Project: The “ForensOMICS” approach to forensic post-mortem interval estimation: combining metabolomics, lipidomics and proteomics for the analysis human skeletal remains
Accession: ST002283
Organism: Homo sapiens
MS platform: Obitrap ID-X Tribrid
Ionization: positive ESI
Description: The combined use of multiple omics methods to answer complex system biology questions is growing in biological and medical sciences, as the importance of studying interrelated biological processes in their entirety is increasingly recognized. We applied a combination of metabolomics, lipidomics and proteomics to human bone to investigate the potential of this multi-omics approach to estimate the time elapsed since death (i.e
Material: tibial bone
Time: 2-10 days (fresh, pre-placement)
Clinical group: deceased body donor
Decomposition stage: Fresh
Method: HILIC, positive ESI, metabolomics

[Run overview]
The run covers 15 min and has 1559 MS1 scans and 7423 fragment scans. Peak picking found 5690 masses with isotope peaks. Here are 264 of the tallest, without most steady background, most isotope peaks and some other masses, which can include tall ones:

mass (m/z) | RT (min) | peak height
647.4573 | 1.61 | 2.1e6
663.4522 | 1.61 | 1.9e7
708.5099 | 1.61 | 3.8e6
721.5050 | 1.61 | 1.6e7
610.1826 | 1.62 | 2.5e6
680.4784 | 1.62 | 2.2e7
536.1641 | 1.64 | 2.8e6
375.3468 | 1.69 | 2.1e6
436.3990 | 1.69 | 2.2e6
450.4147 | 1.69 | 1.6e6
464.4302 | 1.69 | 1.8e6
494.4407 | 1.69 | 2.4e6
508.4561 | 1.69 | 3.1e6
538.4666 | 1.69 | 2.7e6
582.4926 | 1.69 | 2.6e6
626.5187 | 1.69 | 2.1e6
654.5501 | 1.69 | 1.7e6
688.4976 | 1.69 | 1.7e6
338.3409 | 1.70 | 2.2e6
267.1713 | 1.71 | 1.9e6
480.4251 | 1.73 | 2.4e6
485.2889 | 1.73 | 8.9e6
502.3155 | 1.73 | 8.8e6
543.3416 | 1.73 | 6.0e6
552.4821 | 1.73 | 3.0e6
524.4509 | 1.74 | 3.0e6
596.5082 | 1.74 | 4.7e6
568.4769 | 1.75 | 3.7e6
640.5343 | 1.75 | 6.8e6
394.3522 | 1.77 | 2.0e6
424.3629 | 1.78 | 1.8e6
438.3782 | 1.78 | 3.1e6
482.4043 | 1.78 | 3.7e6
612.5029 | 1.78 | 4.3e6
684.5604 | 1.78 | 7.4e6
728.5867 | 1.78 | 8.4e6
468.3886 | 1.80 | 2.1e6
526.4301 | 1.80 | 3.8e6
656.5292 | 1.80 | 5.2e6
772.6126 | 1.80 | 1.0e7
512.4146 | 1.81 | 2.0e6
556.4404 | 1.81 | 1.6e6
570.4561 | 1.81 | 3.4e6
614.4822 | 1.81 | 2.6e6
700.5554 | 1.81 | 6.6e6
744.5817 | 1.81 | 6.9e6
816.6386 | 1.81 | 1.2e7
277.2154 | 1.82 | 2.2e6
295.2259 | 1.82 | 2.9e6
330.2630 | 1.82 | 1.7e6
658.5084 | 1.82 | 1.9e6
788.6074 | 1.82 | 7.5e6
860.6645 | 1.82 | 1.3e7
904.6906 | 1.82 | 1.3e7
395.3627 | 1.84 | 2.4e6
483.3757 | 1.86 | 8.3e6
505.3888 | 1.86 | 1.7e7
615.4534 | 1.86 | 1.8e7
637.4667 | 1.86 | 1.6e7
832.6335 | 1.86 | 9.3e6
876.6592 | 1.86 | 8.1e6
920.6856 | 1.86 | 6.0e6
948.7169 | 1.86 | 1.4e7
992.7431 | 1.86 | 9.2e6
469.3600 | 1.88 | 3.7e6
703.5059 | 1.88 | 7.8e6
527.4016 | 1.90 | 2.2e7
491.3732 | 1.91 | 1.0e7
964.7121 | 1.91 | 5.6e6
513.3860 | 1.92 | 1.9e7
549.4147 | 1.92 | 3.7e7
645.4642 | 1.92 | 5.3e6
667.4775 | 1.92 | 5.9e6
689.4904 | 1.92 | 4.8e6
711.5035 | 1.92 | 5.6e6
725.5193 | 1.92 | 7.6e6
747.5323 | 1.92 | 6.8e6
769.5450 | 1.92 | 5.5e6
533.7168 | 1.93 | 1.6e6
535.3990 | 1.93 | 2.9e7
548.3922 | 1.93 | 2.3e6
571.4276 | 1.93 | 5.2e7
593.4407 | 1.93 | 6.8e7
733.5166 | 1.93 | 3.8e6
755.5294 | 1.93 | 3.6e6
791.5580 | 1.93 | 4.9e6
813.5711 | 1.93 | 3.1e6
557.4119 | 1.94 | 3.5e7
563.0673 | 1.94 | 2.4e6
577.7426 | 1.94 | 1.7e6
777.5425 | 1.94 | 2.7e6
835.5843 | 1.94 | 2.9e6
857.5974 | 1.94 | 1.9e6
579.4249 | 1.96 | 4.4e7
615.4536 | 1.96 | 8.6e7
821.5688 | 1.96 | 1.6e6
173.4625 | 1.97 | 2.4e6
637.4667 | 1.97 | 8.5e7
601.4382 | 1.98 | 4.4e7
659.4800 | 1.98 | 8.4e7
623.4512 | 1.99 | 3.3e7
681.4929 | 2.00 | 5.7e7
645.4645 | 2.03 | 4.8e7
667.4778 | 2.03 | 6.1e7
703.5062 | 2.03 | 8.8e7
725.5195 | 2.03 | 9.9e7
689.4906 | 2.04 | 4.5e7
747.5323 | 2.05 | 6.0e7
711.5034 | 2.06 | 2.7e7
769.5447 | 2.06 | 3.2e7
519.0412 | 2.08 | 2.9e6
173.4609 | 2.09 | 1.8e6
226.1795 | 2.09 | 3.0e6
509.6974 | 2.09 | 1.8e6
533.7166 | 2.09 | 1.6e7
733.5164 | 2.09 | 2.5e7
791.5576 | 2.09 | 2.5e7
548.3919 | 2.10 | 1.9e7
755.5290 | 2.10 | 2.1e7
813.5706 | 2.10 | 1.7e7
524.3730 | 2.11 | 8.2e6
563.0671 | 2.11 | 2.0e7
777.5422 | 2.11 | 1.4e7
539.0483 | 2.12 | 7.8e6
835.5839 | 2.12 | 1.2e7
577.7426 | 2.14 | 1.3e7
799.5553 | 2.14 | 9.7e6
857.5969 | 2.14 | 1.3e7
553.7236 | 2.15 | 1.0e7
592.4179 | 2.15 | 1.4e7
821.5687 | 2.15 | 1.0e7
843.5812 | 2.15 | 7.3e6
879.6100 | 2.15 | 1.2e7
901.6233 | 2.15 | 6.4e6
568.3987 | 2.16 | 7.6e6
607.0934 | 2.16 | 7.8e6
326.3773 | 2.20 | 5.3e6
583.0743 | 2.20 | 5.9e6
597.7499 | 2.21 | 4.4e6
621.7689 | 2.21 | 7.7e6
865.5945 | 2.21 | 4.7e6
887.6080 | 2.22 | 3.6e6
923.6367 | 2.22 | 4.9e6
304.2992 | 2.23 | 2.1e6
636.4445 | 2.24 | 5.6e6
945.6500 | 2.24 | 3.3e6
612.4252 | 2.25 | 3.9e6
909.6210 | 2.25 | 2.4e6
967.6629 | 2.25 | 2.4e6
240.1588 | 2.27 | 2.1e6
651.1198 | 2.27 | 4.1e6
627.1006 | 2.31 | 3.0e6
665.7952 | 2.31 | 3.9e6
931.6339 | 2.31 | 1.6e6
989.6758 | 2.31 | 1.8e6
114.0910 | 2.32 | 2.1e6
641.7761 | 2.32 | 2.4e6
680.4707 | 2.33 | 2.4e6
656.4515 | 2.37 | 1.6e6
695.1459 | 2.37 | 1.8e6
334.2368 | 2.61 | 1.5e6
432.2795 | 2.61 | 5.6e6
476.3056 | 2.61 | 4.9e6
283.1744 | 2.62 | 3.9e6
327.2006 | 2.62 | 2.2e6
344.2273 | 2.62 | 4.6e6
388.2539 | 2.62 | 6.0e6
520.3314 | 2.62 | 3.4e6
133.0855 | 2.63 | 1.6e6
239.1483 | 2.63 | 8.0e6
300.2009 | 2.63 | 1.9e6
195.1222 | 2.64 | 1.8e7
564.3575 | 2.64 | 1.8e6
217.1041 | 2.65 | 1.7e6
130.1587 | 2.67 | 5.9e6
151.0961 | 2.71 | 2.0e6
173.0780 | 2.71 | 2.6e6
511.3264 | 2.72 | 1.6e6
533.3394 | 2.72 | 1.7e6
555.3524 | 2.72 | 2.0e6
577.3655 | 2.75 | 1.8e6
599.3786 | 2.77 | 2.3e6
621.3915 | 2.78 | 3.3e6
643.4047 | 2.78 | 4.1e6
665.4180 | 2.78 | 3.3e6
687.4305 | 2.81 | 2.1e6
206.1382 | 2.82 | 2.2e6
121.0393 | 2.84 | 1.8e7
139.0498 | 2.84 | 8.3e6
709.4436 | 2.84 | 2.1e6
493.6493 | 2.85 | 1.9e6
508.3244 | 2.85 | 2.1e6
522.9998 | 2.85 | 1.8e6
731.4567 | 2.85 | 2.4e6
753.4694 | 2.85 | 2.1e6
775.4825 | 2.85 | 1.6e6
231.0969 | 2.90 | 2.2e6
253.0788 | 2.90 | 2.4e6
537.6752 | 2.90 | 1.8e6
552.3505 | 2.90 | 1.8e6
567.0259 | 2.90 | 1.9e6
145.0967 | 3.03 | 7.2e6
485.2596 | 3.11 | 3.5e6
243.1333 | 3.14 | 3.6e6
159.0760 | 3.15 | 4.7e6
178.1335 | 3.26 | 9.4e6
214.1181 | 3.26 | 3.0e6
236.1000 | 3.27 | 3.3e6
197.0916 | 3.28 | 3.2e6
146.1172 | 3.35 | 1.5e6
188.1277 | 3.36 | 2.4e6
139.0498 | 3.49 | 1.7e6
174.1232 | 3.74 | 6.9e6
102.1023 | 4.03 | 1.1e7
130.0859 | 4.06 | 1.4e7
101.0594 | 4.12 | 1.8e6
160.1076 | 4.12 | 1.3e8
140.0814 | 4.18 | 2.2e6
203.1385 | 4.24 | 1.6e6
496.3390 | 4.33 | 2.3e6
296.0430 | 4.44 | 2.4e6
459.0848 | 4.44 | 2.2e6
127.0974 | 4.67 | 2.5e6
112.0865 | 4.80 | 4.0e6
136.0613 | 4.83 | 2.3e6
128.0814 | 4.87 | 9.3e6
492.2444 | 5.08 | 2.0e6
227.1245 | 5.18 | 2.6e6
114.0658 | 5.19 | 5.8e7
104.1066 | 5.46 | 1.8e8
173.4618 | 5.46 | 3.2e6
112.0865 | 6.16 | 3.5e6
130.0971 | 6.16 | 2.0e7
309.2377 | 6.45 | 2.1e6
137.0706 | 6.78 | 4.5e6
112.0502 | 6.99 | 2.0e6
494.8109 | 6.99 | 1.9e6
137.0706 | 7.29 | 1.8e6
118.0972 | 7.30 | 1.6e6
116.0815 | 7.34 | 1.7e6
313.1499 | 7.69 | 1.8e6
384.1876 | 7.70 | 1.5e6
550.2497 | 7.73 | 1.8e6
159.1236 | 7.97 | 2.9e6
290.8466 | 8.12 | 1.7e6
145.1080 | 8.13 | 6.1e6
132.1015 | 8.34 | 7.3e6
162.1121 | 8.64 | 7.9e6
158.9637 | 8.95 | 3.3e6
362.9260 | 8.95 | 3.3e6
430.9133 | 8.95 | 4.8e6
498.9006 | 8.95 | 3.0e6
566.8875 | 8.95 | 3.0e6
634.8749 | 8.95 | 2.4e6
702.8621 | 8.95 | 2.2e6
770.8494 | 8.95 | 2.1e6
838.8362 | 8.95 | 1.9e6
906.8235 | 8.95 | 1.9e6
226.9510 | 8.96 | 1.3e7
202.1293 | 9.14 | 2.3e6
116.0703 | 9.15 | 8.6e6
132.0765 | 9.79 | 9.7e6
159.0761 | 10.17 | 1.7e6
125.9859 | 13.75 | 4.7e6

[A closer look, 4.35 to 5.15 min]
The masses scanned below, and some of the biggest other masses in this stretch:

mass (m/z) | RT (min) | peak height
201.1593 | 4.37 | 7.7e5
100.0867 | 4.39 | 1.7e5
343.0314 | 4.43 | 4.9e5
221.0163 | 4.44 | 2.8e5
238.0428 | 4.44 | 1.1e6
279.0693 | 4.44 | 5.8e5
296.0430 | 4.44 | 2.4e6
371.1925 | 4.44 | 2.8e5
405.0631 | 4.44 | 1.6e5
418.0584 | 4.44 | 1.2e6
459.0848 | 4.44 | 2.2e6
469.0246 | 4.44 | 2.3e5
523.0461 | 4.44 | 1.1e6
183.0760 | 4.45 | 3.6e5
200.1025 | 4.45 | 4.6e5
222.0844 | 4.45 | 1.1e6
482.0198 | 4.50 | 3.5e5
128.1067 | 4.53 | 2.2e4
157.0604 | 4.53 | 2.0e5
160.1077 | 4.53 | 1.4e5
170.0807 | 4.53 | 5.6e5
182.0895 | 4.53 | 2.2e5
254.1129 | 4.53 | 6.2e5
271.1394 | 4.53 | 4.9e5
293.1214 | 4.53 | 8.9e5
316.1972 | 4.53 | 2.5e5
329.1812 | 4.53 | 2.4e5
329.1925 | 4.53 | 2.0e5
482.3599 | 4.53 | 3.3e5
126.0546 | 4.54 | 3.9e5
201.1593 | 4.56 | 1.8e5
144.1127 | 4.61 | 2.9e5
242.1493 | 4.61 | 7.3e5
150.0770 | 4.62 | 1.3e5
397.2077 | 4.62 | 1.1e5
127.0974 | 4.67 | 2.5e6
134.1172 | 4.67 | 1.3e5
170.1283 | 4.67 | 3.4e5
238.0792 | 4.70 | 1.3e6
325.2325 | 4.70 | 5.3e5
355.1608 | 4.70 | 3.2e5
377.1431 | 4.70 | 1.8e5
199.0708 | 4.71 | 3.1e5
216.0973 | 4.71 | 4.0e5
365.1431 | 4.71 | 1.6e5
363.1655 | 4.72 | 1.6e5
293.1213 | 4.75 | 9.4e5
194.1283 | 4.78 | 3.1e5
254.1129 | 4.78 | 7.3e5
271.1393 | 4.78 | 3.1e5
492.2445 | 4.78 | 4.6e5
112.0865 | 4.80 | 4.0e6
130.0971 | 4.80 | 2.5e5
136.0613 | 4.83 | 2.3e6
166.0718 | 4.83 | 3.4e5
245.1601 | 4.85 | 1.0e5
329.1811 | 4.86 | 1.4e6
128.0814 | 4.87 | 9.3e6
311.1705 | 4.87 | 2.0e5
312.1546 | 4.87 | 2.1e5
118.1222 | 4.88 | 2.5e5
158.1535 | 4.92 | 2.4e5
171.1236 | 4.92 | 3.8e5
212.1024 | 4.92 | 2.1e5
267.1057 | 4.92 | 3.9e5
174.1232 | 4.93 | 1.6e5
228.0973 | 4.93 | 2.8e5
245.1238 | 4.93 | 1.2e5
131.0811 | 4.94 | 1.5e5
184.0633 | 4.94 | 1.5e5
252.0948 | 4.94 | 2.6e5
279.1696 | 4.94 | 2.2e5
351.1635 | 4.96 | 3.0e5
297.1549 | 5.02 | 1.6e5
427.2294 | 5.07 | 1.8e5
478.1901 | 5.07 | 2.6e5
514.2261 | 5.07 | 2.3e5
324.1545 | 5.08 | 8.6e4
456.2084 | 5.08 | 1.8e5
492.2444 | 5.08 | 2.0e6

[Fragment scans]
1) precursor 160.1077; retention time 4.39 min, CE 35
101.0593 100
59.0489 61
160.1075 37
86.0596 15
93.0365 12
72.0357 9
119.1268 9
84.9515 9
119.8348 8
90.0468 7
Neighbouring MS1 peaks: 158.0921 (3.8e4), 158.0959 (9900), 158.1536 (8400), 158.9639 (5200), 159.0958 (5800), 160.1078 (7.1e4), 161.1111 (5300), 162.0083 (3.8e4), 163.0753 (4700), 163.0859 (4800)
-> Likely formula C6H13N3O2 ([M+H]+, ion C6H14N3O2+). Class: Carboxylic acids and derivatives.
Peaks:
  59.0489 = C3H7O+ (loss of C3H7N3O)
  86.0596 = C4H8NO+ (loss of C2H6N2O)
  101.0593 = C5H9O2+ (loss of CH5N3)
  160.1075 = precursor
Candidates for C6H13N3O2 [M+H]+, with the chance of each:
  Guanidinobutyric acid methyl ester, COC(=O)CCCNC(=N)N 48%
  something else 52%

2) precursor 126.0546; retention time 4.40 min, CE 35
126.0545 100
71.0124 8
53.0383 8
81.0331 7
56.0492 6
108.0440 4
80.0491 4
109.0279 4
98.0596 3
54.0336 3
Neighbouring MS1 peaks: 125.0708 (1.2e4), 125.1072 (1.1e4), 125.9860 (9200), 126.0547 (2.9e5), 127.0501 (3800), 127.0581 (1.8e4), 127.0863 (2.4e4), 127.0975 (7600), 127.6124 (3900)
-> The ion is C6H8NO2+.
Peaks:
  53.0383 = C4H5+ (loss of C2H3NO2)
  54.0336 = C3H4N+ (loss of C3H4O2)
  56.0492 = C3H6N+ (loss of C3H2O2)
  71.0124 = C3H3O2+ (loss of C3H5N)
  80.0491 = C5H6N+ (loss of CH2O2)
  81.0331 = C5H5O+ (loss of CH3NO)
  98.0596 = C5H8NO+ (loss of CO)
  108.0440 = C6H6NO+ (loss of H2O)
  109.0279 = C6H5O2+ (loss of NH3)
  126.0545 = precursor

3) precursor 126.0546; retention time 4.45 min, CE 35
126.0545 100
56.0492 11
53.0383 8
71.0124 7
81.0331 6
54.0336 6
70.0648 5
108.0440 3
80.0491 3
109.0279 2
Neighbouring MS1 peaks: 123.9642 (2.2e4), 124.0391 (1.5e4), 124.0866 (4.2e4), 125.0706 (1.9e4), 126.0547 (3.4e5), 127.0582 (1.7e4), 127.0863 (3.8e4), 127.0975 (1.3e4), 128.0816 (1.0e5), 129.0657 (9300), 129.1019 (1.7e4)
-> The ion is C6H8NO2+.
Peaks:
  53.0383 = C4H5+ (loss of C2H3NO2)
  54.0336 = C3H4N+ (loss of C3H4O2)
  56.0492 = C3H6N+ (loss of C3H2O2)
  70.0648 = C4H8N+ (loss of C2O2)
  71.0124 = C3H3O2+ (loss of C3H5N)
  80.0491 = C5H6N+ (loss of CH2O2)
  81.0331 = C5H5O+ (loss of CH3NO)
  108.0440 = C6H6NO+ (loss of H2O)
  109.0279 = C6H5O2+ (loss of NH3)
  126.0545 = precursor

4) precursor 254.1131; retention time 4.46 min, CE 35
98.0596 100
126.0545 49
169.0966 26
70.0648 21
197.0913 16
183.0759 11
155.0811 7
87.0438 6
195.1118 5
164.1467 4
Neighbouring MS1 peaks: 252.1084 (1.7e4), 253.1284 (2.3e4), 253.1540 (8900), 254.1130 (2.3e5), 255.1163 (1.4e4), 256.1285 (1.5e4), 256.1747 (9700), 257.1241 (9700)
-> The ion is C11H16N3O4+. Class: Carboxylic acids and derivatives.
Peaks:
  70.0648 = C4H8N+ (loss of C7H8N2O4)
  87.0438 = C4H7O2+ (loss of C7H9N3O2)
  98.0596 = C5H8NO+ (loss of C6H8N2O3)
  126.0545 = C6H8NO2+ (loss of C5H8N2O2)
  155.0811 = C7H11N2O2+ (loss of C4H5NO2)
  169.0966 = C8H13N2O2+ (loss of C3H3NO2)
  183.0759 = C8H11N2O3+ (loss of C3H5NO)
  195.1118 = C10H15N2O2+ (loss of CHNO2)
  197.0913 = C9H13N2O3+ (loss of C2H3NO)

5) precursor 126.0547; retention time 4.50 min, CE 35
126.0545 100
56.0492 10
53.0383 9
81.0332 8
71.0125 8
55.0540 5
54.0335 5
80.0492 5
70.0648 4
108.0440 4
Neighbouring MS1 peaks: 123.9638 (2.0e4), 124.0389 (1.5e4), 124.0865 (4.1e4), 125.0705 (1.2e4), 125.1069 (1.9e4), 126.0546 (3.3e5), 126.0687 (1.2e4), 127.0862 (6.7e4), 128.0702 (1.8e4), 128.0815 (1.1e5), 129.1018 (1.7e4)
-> The ion is C6H8NO2+.
Peaks:
  53.0383 = C4H5+ (loss of C2H3NO2)
  54.0335 = C3H4N+ (loss of C3H4O2)
  55.0540 = C4H7+ (loss of C2HNO2)
  56.0492 = C3H6N+ (loss of C3H2O2)
  70.0648 = C4H8N+ (loss of C2O2)
  71.0125 = C3H3O2+ (loss of C3H5N)
  80.0492 = C5H6N+ (loss of CH2O2)
  81.0332 = C5H5O+ (loss of CH3NO)
  108.0440 = C6H6NO+ (loss of H2O)
  126.0545 = precursor

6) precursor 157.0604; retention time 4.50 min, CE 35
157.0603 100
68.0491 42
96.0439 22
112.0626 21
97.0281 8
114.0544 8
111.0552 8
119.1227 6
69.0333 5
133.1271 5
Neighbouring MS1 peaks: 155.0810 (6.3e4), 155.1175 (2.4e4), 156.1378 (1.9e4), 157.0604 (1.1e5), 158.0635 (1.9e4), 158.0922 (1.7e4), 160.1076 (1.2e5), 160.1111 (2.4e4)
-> Likely formula C6H8N2O3 ([M+H]+, ion C6H9N2O3+).
Peaks:
  68.0491 = C4H6N+ (loss of C2H3NO3)
  69.0333 = C4H5O+ (loss of C2H4N2O2)
  96.0439 = C5H6NO+ (loss of CH3NO2)
  97.0281 = C5H5O2+ (loss of CH4N2O)
  111.0552 = C5H7N2O+ (loss of CH2O2)
  114.0544 = C5H8NO2+ (loss of HNCO)
  157.0603 = precursor
Candidates for C6H8N2O3 [M+H]+, with the chance of each:
  2-(2-amino-4-methyl-1,3-oxazol-5-yl)acetic acid, Cc1nc(N)oc1CC(=O)O 48%
  CC1=NC(=O)NC(C(=O)O)C1 (in silico) 3%
  something else 49%

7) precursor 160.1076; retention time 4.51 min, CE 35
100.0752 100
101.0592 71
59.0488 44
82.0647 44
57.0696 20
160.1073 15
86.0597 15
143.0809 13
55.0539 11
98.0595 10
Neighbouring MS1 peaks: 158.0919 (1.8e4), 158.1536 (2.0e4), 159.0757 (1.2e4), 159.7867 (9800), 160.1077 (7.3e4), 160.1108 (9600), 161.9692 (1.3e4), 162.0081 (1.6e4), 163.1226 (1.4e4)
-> Likely formula C6H13N3O2 ([M+H]+, ion C6H14N3O2+).
Peaks:
  55.0539 = C4H7+ (loss of C2H7N3O2)
  57.0696 = C4H9+ (loss of C2H5N3O2)
  59.0488 = C3H7O+ (loss of C3H7N3O)
  82.0647 = C5H8N+ (loss of CH6N2O2)
  86.0597 = C4H8NO+ (loss of C2H6N2O)
  98.0595 = C5H8NO+ (loss of CH6N2O)
  100.0752 = C5H10NO+ (loss of CH4N2O)
  101.0592 = C5H9O2+ (loss of CH5N3)
  143.0809 = C6H11N2O2+ (loss of NH3)
  160.1073 = precursor
Candidates for C6H13N3O2 [M+H]+, with the chance of each:
  delta-guanidinovaleric acid, N=C(N)NCCCCC(=O)O 34%
  something else 66%

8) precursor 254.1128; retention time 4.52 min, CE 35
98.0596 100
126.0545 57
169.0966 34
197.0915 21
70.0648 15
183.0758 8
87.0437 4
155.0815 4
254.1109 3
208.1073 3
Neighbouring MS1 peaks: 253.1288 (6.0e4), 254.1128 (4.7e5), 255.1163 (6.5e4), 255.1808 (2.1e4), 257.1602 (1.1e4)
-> The ion is C11H16N3O4+. Class: Carboxylic acids and derivatives.
Peaks:
  70.0648 = C4H8N+ (loss of C7H8N2O4)
  87.0437 = C4H7O2+ (loss of C7H9N3O2)
  98.0596 = C5H8NO+ (loss of C6H8N2O3)
  126.0545 = C6H8NO2+ (loss of C5H8N2O2)
  155.0815 = C7H11N2O2+ (loss of C4H5NO2)
  169.0966 = C8H13N2O2+ (loss of C3H3NO2)
  183.0758 = C8H11N2O3+ (loss of C3H5NO)
  197.0915 = C9H13N2O3+ (loss of C2H3NO)
  254.1109 = precursor

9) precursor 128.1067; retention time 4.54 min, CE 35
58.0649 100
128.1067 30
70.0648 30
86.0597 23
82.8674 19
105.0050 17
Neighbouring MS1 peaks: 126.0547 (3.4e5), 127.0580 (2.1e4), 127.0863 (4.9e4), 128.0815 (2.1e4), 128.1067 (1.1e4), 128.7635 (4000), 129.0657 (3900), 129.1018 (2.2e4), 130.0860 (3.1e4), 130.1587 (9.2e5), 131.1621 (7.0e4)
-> The ion is C7H14NO+.
Peaks:
  58.0649 = C3H8N+ (loss of C4H6O)
  70.0648 = C4H8N+ (loss of C3H6O)
  86.0597 = C4H8NO+ (loss of C3H6)
  128.1067 = precursor

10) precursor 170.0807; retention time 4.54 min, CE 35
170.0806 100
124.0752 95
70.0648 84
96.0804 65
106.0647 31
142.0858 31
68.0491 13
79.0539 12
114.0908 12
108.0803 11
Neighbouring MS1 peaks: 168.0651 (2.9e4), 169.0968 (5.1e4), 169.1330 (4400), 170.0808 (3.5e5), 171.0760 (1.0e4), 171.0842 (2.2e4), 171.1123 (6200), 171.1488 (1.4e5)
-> The ion is C8H12NO3+.
Peaks:
  68.0491 = C4H6N+ (loss of C4H6O3)
  70.0648 = C4H8N+ (loss of C4H4O3)
  79.0539 = C6H7+ (loss of C2H5NO3)
  96.0804 = C6H10N+ (loss of C2H2O3)
  106.0647 = C7H8N+ (loss of CH2O2 + H2O)
  108.0803 = C7H10N+ (loss of CH2O3)
  114.0908 = C6H12NO+ (loss of C2O2)
  124.0752 = C7H10NO+ (loss of CH2O2)
  142.0858 = C7H12NO2+ (loss of CO)
  170.0806 = precursor
Candidates for C8H11NO3 [M+H]+, with the chance of each:
  CC1OC(=O)C2CCCN2C1=O 13%
  something else 87%

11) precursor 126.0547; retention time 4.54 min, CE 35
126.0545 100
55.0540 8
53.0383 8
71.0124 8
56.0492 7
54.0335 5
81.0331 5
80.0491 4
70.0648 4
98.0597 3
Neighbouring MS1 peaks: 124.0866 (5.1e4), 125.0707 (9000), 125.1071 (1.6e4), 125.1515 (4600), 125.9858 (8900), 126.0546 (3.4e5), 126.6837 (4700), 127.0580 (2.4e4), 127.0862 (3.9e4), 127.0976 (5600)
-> The ion is C6H8NO2+.
Peaks:
  53.0383 = C4H5+ (loss of C2H3NO2)
  54.0335 = C3H4N+ (loss of C3H4O2)
  55.0540 = C4H7+ (loss of C2HNO2)
  56.0492 = C3H6N+ (loss of C3H2O2)
  70.0648 = C4H8N+ (loss of C2O2)
  71.0124 = C3H3O2+ (loss of C3H5N)
  80.0491 = C5H6N+ (loss of CH2O2)
  81.0331 = C5H5O+ (loss of CH3NO)
  98.0597 = C5H8NO+ (loss of CO)
  126.0545 = precursor

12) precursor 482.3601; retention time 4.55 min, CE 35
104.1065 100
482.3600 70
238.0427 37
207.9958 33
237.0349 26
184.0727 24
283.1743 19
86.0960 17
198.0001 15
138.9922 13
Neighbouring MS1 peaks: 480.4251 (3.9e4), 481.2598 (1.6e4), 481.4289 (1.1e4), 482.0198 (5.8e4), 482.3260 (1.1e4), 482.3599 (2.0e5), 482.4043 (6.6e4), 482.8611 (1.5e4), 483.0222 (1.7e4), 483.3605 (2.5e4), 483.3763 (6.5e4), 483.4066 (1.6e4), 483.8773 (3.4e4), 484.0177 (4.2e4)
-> Likely formula C24H52NO6P ([M+H]+, ion C24H53NO6P+). Class: Glycerophospholipids.
Peaks:
  86.0960 = C5H12N+
  104.1065 = C5H14NO+
  184.0727 = C5H15NO4P+
  482.3600 = precursor

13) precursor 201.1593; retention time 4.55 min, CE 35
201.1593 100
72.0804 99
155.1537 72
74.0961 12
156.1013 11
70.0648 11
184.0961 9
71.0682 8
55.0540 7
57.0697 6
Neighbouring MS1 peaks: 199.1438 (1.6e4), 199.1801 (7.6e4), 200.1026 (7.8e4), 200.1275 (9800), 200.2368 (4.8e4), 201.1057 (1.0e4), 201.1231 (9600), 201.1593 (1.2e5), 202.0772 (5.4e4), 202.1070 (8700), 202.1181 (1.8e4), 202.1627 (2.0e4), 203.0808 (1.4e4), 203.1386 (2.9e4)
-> The ion is C10H21N2O2+.
Peaks:
  55.0540 = C4H7+ (loss of C6H14N2O2)
  57.0697 = C4H9+ (loss of C6H12N2O2)
  70.0648 = C4H8N+ (loss of C6H13NO2)
  72.0804 = C4H10N+ (loss of C6H11NO2)
  74.0961 = C4H12N+ (loss of C6H9NO2)
  155.1537 = C9H19N2+ (loss of CH2O2)
  156.1013 = C8H14NO2+ (loss of C2H7N)
  201.1593 = precursor

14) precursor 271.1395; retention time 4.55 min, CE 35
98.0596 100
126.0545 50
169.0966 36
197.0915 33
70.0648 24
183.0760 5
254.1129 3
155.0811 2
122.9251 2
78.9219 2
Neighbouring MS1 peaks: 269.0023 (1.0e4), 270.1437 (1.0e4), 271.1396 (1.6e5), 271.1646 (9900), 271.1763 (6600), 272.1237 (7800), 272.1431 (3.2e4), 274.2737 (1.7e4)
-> Likely formula C11H18N4O4 ([M+H]+, ion C11H19N4O4+). Class: Carboxylic acids and derivatives.
Peaks:
  70.0648 = C4H8N+
  98.0596 = C5H8NO+ (loss of C6H11N3O3)
  126.0545 = C6H8NO2+ (loss of C5H11N3O2)
  169.0966 = C8H13N2O2+ (loss of C3H6N2O2)
  183.0760 = C8H11N2O3+ (loss of C3H8N2O)
  197.0915 = C9H13N2O3+ (loss of C2H6N2O)
Candidates for C11H18N4O4 [M+H]+, with the chance of each:
  CC(NC(=O)C1CCCN1C=O)C(=O)NCC(N)=O (in silico) 15%
  something else 85%

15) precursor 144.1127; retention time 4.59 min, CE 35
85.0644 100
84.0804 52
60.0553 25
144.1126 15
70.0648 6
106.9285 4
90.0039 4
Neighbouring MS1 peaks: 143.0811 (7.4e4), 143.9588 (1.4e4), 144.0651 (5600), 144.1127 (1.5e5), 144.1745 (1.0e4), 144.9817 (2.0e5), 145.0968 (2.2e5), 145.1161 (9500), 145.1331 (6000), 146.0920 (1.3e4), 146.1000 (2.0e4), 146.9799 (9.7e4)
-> Likely formula C6H13N3O ([M+H]+, ion C6H14N3O+).
Peaks:
  70.0648 = C4H8N+ (loss of C2H6N2O)
  84.0804 = C5H10N+ (loss of CH4N2O)
  85.0644 = C5H9O+ (loss of CH5N3)
  144.1126 = precursor
Candidates for C6H13N3O [M+H]+, with the chance of each:
  2-(4-oxopentyl)guanidine, CC(=O)CCCN=C(N)N 28%
  something else 72%

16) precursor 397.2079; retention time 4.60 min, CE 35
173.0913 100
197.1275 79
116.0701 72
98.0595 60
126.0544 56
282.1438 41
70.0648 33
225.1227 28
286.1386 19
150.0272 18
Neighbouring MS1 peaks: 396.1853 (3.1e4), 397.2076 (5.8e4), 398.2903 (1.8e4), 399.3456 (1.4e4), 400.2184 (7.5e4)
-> Likely formula C18H28N4O6 ([M+H]+, ion C18H29N4O6+). Class: Polypeptides.
Peaks:
  70.0648 = C4H8N+
  98.0595 = C5H8NO+
  116.0701 = C5H10NO2+
  126.0544 = C6H8NO2+
  173.0913 = C7H13N2O3+
  197.1275 = C10H17N2O2+
  225.1227 = C11H17N2O3+ (loss of C7H12N2O3)
  282.1438 = C13H20N3O4+ (loss of C5H9NO2)
  286.1386 = C12H20N3O5+ (loss of C6H9NO)
Candidates for C18H28N4O6 [M+H]+, with the chance of each:
  CC(C)C(NC(=O)C1CCCN1C=O)C(=O)NCC(=O)N1CCCC1C(=O)O (in silico) 20%
  something else 80%

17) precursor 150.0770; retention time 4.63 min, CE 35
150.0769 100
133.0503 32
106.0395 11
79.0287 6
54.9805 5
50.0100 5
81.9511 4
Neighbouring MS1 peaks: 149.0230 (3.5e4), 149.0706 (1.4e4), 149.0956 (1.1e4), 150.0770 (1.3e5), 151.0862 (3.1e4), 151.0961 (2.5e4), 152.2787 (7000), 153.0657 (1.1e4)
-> Likely formula C6H7N5 ([M+H]+, ion C6H8N5+).
Peaks:
  79.0287 = C4H3N2+ (loss of C2H5N3)
  106.0395 = C5H4N3+ (loss of CH4N2)
  133.0503 = C6H5N4+ (loss of NH3)
  150.0769 = precursor
Candidates for C6H7N5 [M+H]+, with the chance of each:
  6-amino-9-methyl-9H-purin-9-ium, CN1C=Nc2c(N)ncnc21 15%
  7-Methyladenine, Cn1cnc2ncnc(N)c21 9%
  something else 76%

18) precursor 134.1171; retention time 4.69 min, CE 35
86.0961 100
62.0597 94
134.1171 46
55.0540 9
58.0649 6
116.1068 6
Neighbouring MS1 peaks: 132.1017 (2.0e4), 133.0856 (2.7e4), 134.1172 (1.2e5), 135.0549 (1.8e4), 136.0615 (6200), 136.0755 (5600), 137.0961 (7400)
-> The ion is C6H16NO2+.
Peaks:
  55.0540 = C4H7+
  58.0649 = C3H8N+ (loss of C3H8O2)
  62.0597 = C2H8NO+ (loss of C4H8O)
  86.0961 = C5H12N+ (loss of CH4O2)
  116.1068 = C6H14NO+ (loss of H2O)
  134.1171 = precursor

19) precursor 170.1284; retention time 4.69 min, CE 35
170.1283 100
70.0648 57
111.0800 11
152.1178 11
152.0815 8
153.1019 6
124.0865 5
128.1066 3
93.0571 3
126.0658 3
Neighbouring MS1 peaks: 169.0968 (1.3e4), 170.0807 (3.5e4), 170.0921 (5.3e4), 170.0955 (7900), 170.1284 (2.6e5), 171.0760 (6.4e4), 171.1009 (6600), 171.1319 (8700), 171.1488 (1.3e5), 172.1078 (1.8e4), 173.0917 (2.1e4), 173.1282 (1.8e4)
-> The ion is C8H16N3O+.
Peaks:
  70.0648 = C4H8N+ (loss of C4H8N2O)
  111.0800 = C7H11O+ (loss of CH5N3)
  124.0865 = C6H10N3+ (loss of C2H6O)
  126.0658 = C5H8N3O+ (loss of C3H8)
  128.1066 = C7H14NO+ (loss of CH2N2)
  152.1178 = C8H14N3+ (loss of H2O)
  153.1019 = C8H13N2O+ (loss of NH3)
  170.1283 = precursor

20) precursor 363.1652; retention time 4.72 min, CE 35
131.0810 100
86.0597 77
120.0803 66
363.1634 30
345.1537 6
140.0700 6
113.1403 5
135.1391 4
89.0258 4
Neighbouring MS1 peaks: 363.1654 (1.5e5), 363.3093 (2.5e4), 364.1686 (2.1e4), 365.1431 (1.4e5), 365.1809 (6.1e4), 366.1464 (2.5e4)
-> Likely formula C17H22N4O5 ([M+H]+, ion C17H23N4O5+).
Peaks:
  86.0597 = C4H8NO+
  120.0803 = C8H10N+
  131.0810 = C5H11N2O2+
  140.0700 = C7H10NO2+
  345.1537 = C17H21N4O4+ (loss of H2O)
  363.1634 = precursor
Candidates for C17H22N4O5 [M+H]+, with the chance of each:
  NC(=O)C1CC(O)CN1C(=O)C(Cc1ccccc1)NC(=O)CNC=O (in silico) 14%
  something else 86%

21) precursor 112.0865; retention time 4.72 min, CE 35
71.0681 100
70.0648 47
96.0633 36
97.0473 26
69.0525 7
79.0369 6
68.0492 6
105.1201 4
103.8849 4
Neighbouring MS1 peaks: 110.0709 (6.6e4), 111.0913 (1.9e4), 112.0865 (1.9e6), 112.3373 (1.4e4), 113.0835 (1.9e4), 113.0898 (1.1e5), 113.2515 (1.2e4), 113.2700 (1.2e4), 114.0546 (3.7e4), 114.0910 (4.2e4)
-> The ion is C5H10N3+. A better scan would help confirm this. Some main peaks are unassigned, so the spectrum may be mixed.

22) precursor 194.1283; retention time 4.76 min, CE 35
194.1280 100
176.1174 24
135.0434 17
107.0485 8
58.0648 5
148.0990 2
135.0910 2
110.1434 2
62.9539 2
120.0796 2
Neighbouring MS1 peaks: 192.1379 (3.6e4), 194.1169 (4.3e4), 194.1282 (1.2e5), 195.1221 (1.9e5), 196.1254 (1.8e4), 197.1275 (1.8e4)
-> The ion is C10H16N3O+.
Peaks:
  58.0648 = C3H8N+ (loss of C7H8N2O)
  107.0485 = C7H7O+ (loss of C3H9N3)
  120.0796 = C8H10N+ (loss of C2H6N2O)
  135.0910 = C8H11N2+ (loss of C2H5NO)
  176.1174 = C10H14N3+ (loss of H2O)
  194.1280 = precursor

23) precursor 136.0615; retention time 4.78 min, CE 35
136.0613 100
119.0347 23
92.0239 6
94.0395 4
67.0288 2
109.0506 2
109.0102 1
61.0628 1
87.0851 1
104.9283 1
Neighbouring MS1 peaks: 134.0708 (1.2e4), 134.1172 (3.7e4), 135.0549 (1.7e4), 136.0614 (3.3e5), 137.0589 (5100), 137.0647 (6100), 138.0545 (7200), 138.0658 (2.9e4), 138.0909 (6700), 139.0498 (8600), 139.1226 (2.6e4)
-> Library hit: Adenine; C5H5N5; [M+H]+; Nc1ncnc2[nH]cnc12. No standard was run, so an isomer is possible. (Imidazopyrimidines).
Peaks:
  67.0288 = C3H3N2+ (loss of C2H3N3)
  92.0239 = C4H2N3+ (loss of CH4N2)
  94.0395 = C4H4N3+ (loss of CH2N2)
  109.0506 = C4H5N4+ (loss of HCN)
  119.0347 = C5H3N4+ (loss of NH3)
  136.0613 = precursor

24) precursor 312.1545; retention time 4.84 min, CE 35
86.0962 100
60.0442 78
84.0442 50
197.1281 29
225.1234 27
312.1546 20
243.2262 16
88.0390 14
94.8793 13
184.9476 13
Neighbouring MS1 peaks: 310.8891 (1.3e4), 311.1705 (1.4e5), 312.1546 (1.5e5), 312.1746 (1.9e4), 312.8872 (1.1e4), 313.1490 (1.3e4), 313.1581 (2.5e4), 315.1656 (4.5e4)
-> The ion is C14H22N3O5+.
Peaks:
  60.0442 = C2H6NO+
  84.0442 = C4H6NO+
  86.0962 = C5H12N+
  88.0390 = C3H6NO2+
  197.1281 = C10H17N2O2+ (loss of C4H5NO3)
  225.1234 = C11H17N2O3+ (loss of C3H5NO2)
  312.1546 = precursor

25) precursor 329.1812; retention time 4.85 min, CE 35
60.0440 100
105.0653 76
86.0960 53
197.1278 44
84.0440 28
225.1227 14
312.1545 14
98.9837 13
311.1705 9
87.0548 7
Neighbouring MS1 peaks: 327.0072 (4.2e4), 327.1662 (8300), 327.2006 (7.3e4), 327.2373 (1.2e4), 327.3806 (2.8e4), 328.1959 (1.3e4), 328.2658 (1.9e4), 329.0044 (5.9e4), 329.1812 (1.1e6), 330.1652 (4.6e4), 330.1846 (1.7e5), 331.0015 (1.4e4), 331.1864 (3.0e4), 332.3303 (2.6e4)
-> Likely formula C14H24N4O5 ([M+H]+, ion C14H25N4O5+).
Peaks:
  60.0440 = C2H6NO+
  84.0440 = C4H6NO+
  86.0960 = C5H12N+
  87.0548 = C3H7N2O+
  105.0653 = C3H9N2O2+
  197.1278 = C10H17N2O2+ (loss of C4H8N2O3)
  225.1227 = C11H17N2O3+ (loss of C3H8N2O2)
  311.1705 = C14H23N4O4+ (loss of H2O)
  312.1545 = C14H22N3O5+ (loss of NH3)
Candidates for C14H24N4O5 [M+H]+, with the chance of each:
  CC(C)CC(NC(=O)C1CCC(=O)N1)C(=O)NC(CO)C(N)=O (in silico) 15%
  something else 85%

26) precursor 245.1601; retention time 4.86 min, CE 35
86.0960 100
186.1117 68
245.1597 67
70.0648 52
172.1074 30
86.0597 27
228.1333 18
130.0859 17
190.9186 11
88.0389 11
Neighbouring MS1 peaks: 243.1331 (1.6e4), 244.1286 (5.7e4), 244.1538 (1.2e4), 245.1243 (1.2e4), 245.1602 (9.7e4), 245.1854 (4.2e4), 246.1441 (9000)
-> Likely formula C10H20N4O3 ([M+H]+, ion C10H21N4O3+). Class: Carboxylic acids and derivatives.
Peaks:
  70.0648 = C4H8N+ (loss of C6H13N3O3)
  86.0597 = C4H8NO+ (loss of C6H13N3O2)
  86.0960 = C5H12N+ (loss of C5H9N3O3)
  88.0389 = C3H6NO2+ (loss of C7H15N3O)
  130.0859 = C6H12NO2+ (loss of C4H9N3O)
  172.1074 = C7H14N3O2+ (loss of C3H7NO)
  186.1117 = C9H16NO3+ (loss of CH5N3)
  228.1333 = C10H18N3O3+ (loss of NH3)
  245.1597 = precursor
Candidates for C10H20N4O3 [M+H]+, with the chance of each:
  CCC(=O)NC(CCCN=C(N)N)C(=O)OC 5%
  C4:0 N-Acyl Arginine, CCCC(=O)NC(CCCNC(=N)N)C(=O)O (in silico) 5%
  something else 90%

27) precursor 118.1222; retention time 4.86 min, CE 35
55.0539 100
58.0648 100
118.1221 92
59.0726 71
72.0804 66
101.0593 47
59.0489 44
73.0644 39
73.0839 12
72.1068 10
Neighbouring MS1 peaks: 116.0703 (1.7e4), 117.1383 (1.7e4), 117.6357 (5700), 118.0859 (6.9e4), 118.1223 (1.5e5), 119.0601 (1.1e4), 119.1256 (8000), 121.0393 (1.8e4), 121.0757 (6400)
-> The ion is C6H16NO+.
Peaks:
  55.0539 = C4H7+
  58.0648 = C3H8N+ (loss of C3H8O)
  59.0489 = C3H7O+ (loss of C3H9N)
  72.0804 = C4H10N+ (loss of C2H6O)
  73.0644 = C4H9O+ (loss of C2H7N)
  118.1221 = precursor

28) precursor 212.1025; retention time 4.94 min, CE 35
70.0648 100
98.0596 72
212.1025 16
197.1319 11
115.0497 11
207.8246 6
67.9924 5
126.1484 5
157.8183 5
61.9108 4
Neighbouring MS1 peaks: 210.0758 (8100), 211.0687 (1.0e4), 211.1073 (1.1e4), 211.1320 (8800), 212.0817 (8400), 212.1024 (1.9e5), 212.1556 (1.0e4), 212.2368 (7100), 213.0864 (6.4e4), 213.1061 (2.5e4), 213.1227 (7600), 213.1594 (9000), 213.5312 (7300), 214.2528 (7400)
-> The ion is C9H14N3O3+.
Peaks:
  70.0648 = C4H8N+ (loss of C5H6N2O3)
  98.0596 = C5H8NO+ (loss of C4H6N2O2)
  115.0497 = C4H7N2O2+ (loss of C5H7NO)
  212.1025 = precursor

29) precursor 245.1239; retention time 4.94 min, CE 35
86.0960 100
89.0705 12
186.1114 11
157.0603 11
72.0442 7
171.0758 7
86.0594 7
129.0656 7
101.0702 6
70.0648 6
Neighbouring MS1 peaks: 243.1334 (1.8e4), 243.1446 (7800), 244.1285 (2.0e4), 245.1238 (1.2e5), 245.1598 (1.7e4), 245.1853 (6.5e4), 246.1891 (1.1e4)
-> Likely formula C9H16N4O4 ([M+H]+, ion C9H17N4O4+). Class: Carboxylic acids and derivatives.
Peaks:
  70.0648 = C4H8N+ (loss of C5H9N3O4)
  72.0442 = C3H6NO+ (loss of C6H11N3O3)
  86.0594 = C4H8NO+ (loss of C5H9N3O3)
  86.0960 = C5H12N+ (loss of C4H5N3O4)
  89.0705 = C3H9N2O+ (loss of C6H8N2O3)
  101.0702 = C4H9N2O+ (loss of C5H8N2O3)
  129.0656 = C5H9N2O2+ (loss of C4H8N2O2)
  157.0603 = C6H9N2O3+ (loss of C3H8N2O)
  171.0758 = C7H11N2O3+ (loss of C2H6N2O)

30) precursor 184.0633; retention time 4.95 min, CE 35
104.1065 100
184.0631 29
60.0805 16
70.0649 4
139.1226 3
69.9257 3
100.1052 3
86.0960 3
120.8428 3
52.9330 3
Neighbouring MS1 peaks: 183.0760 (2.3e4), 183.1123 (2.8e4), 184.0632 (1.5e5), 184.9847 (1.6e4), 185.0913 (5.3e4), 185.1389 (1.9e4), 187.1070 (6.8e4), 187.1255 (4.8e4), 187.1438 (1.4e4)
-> The ion is C5H14NO4S+. Class: Organic sulfuric acids and derivatives.
Peaks:
  60.0805 = C3H10N+ (loss of C2H4O4S)
  104.1065 = C5H14NO+ (loss of SO3)
  184.0631 = precursor

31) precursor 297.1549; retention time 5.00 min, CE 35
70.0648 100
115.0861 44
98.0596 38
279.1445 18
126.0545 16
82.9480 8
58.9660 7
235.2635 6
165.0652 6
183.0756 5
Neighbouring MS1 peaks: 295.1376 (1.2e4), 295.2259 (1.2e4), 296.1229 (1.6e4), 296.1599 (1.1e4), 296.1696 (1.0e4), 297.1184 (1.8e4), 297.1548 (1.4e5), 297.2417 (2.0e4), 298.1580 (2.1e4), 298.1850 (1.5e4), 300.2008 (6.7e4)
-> Likely formula C13H20N4O4 ([M+H]+, ion C13H21N4O4+).
Peaks:
  70.0648 = C4H8N+
  98.0596 = C5H8NO+ (loss of C8H13N3O3)
  115.0861 = C5H11N2O+ (loss of C8H10N2O3)
  126.0545 = C6H8NO2+ (loss of C7H13N3O2)
  165.0652 = C8H9N2O2+ (loss of C5H12N2O2)
  183.0756 = C8H11N2O3+ (loss of C5H10N2O)
  279.1445 = C13H19N4O3+ (loss of H2O)
Candidates for C13H20N4O4 [M+H]+, with the chance of each:
  NC(=O)C1CCCN1C(=O)CNC(=O)C1CCCN1C=O (in silico) 13%
  CC(NC(=O)C1CCC(=O)N1)C(=O)N1CCCC1C(N)=O 4%
  something else 83%

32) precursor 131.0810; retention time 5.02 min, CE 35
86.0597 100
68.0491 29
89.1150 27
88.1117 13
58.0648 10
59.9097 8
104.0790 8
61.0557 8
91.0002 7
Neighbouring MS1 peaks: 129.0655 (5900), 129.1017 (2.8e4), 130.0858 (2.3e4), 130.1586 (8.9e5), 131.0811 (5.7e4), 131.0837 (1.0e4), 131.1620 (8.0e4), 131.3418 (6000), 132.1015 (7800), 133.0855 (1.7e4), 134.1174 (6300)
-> Likely formula C5H10N2O2 ([M+H]+, ion C5H11N2O2+). A better scan would help confirm this. The spectrum may be mixed.
Peaks:
  58.0648 = C3H8N+ (loss of C2H3NO2)
  68.0491 = C4H6N+ (loss of CH5NO2)
  86.0597 = C4H8NO+ (loss of CH3NO)

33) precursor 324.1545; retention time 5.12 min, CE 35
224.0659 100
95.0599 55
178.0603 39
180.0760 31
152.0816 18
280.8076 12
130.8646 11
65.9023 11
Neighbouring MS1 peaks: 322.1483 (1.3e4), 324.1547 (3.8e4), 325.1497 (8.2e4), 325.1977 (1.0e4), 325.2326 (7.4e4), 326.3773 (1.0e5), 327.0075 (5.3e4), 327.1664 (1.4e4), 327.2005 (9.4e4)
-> The ion is C15H22N3O5+.
Peaks:
  95.0599 = C5H7N2+
  152.0816 = C7H10N3O+ (loss of C8H12O4)
  178.0603 = C8H8N3O2+ (loss of C7H14O3)
  180.0760 = C8H10N3O2+ (loss of C7H12O3)
  224.0659 = C9H10N3O4+ (loss of C6H12O)

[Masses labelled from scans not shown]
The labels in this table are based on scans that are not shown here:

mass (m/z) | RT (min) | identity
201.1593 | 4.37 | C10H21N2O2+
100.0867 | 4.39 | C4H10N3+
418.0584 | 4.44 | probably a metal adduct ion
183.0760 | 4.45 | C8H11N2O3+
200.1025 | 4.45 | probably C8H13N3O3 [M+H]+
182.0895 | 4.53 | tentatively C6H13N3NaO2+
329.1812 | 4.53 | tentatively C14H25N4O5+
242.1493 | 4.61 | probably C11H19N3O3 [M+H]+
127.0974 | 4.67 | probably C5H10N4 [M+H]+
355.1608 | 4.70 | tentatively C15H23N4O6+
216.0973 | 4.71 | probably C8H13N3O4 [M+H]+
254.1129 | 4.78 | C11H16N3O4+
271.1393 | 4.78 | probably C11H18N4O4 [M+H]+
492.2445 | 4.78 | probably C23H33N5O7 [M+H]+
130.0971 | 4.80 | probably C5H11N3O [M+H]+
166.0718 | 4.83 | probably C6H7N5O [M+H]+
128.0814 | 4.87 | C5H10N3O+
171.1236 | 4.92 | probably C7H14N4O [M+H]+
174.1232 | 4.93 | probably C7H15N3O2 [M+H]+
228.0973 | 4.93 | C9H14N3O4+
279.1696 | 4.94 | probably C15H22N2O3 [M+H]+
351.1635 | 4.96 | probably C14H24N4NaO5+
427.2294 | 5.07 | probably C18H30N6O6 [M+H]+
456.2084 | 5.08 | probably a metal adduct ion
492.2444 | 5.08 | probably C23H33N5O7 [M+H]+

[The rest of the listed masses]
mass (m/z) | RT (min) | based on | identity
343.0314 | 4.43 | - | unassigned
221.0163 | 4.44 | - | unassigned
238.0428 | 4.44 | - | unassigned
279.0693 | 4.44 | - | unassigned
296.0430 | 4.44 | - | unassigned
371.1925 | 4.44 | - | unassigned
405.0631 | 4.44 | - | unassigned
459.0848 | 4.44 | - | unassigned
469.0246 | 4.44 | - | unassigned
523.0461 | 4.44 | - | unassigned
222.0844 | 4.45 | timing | probably [M+Na]+ of the molecule that gives 200.1025 (C8H13N3O3)
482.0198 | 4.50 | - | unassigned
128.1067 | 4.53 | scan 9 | C7H14NO+
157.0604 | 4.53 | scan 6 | probably C6H8N2O3 [M+H]+
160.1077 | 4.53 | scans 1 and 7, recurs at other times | probably C6H13N3O2 [M+H]+ (perhaps background, or a peak's tail)
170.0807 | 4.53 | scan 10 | C8H12NO3+
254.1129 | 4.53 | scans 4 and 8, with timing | probably [M+H-NH3]+ of the molecule that gives 271.1394 (C11H18N4O4)
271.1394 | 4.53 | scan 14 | probably C11H18N4O4 [M+H]+
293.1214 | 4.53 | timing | probably [M+Na]+ of the molecule that gives 271.1394 (C11H18N4O4)
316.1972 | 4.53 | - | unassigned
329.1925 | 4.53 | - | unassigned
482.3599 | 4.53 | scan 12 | probably C24H52NO6P [M+H]+
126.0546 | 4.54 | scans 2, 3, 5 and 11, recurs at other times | C6H8NO2+ (perhaps background, or a peak's tail)
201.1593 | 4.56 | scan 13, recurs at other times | C10H21N2O2+ (perhaps background, or a peak's tail)
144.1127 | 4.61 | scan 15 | probably C6H13N3O [M+H]+
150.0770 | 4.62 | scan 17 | probably C6H7N5 [M+H]+
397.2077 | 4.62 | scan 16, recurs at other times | probably C18H28N4O6 [M+H]+ (perhaps background, or a peak's tail)
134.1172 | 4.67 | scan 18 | C6H16NO2+
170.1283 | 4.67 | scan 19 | C8H16N3O+
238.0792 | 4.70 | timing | probably [M+Na]+ of the molecule that gives 216.0973 (C8H13N3O4)
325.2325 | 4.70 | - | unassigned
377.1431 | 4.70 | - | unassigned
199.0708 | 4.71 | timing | probably [M+H-NH3]+ of the molecule that gives 216.0973 (C8H13N3O4)
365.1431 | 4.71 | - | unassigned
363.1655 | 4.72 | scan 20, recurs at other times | probably C17H22N4O5 [M+H]+ (perhaps background, or a peak's tail)
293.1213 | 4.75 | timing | probably [M+Na]+ of the molecule that gives 271.1393 (C11H18N4O4)
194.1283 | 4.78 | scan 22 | C10H16N3O+
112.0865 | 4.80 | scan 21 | probably C5H10N3+ (the spectrum may be mixed)
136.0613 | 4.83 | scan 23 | putatively Adenine, C5H5N5 [M+H]+
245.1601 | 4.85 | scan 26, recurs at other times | probably C10H20N4O3 [M+H]+ (perhaps background, or a peak's tail)
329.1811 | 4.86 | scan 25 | probably C14H24N4O5 [M+H]+
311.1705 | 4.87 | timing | probably [M+H-H2O]+ of the molecule that gives 329.1811 (C14H24N4O5)
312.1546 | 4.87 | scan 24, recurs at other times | C14H22N3O5+ (perhaps background, or a peak's tail)
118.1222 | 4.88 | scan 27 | C6H16NO+
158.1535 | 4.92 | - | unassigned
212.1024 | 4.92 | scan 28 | C9H14N3O3+
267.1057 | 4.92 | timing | probably [M+Na]+ of the molecule that gives 245.1238 (C9H16N4O4)
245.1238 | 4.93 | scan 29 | probably C9H16N4O4 [M+H]+
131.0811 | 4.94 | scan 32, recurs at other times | probably C5H10N2O2 [M+H]+ (the spectrum may be mixed) (perhaps background, or a peak's tail)
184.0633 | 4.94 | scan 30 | C5H14NO4S+
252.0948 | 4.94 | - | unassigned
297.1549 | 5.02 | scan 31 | probably C13H20N4O4 [M+H]+
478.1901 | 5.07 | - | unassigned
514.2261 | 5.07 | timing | probably [M+Na]+ of the molecule that gives 492.2444 (C23H33N5O7)
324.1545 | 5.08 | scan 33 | C15H22N3O5+

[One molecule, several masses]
- At 4.45 min, 2 masses probably come from one molecule, C8H13N3O3: 200.1025 [M+H]+ and 222.0844 [M+Na]+.
- At 4.53 min, 3 masses probably come from one molecule, C11H18N4O4: 271.1394 [M+H]+, 293.1214 [M+Na]+ and 254.1129 [M+H-NH3]+.
- At 4.71 min, 3 masses probably come from one molecule, C8H13N3O4: 216.0973 [M+H]+, 238.0792 [M+Na]+ and 199.0708 [M+H-NH3]+.
- At 4.78 min, 2 masses probably come from one molecule, C11H18N4O4: 271.1393 [M+H]+ and 293.1213 [M+Na]+.
- At 4.86 min, 2 masses probably come from one molecule, C14H24N4O5: 329.1811 [M+H]+ and 311.1705 [M+H-H2O]+.
- At 4.93 min, 2 masses probably come from one molecule, C9H16N4O4: 245.1238 [M+H]+ and 267.1057 [M+Na]+.
- At 5.08 min, 2 masses probably come from one molecule, C23H33N5O7: 492.2444 [M+H]+ and 514.2261 [M+Na]+.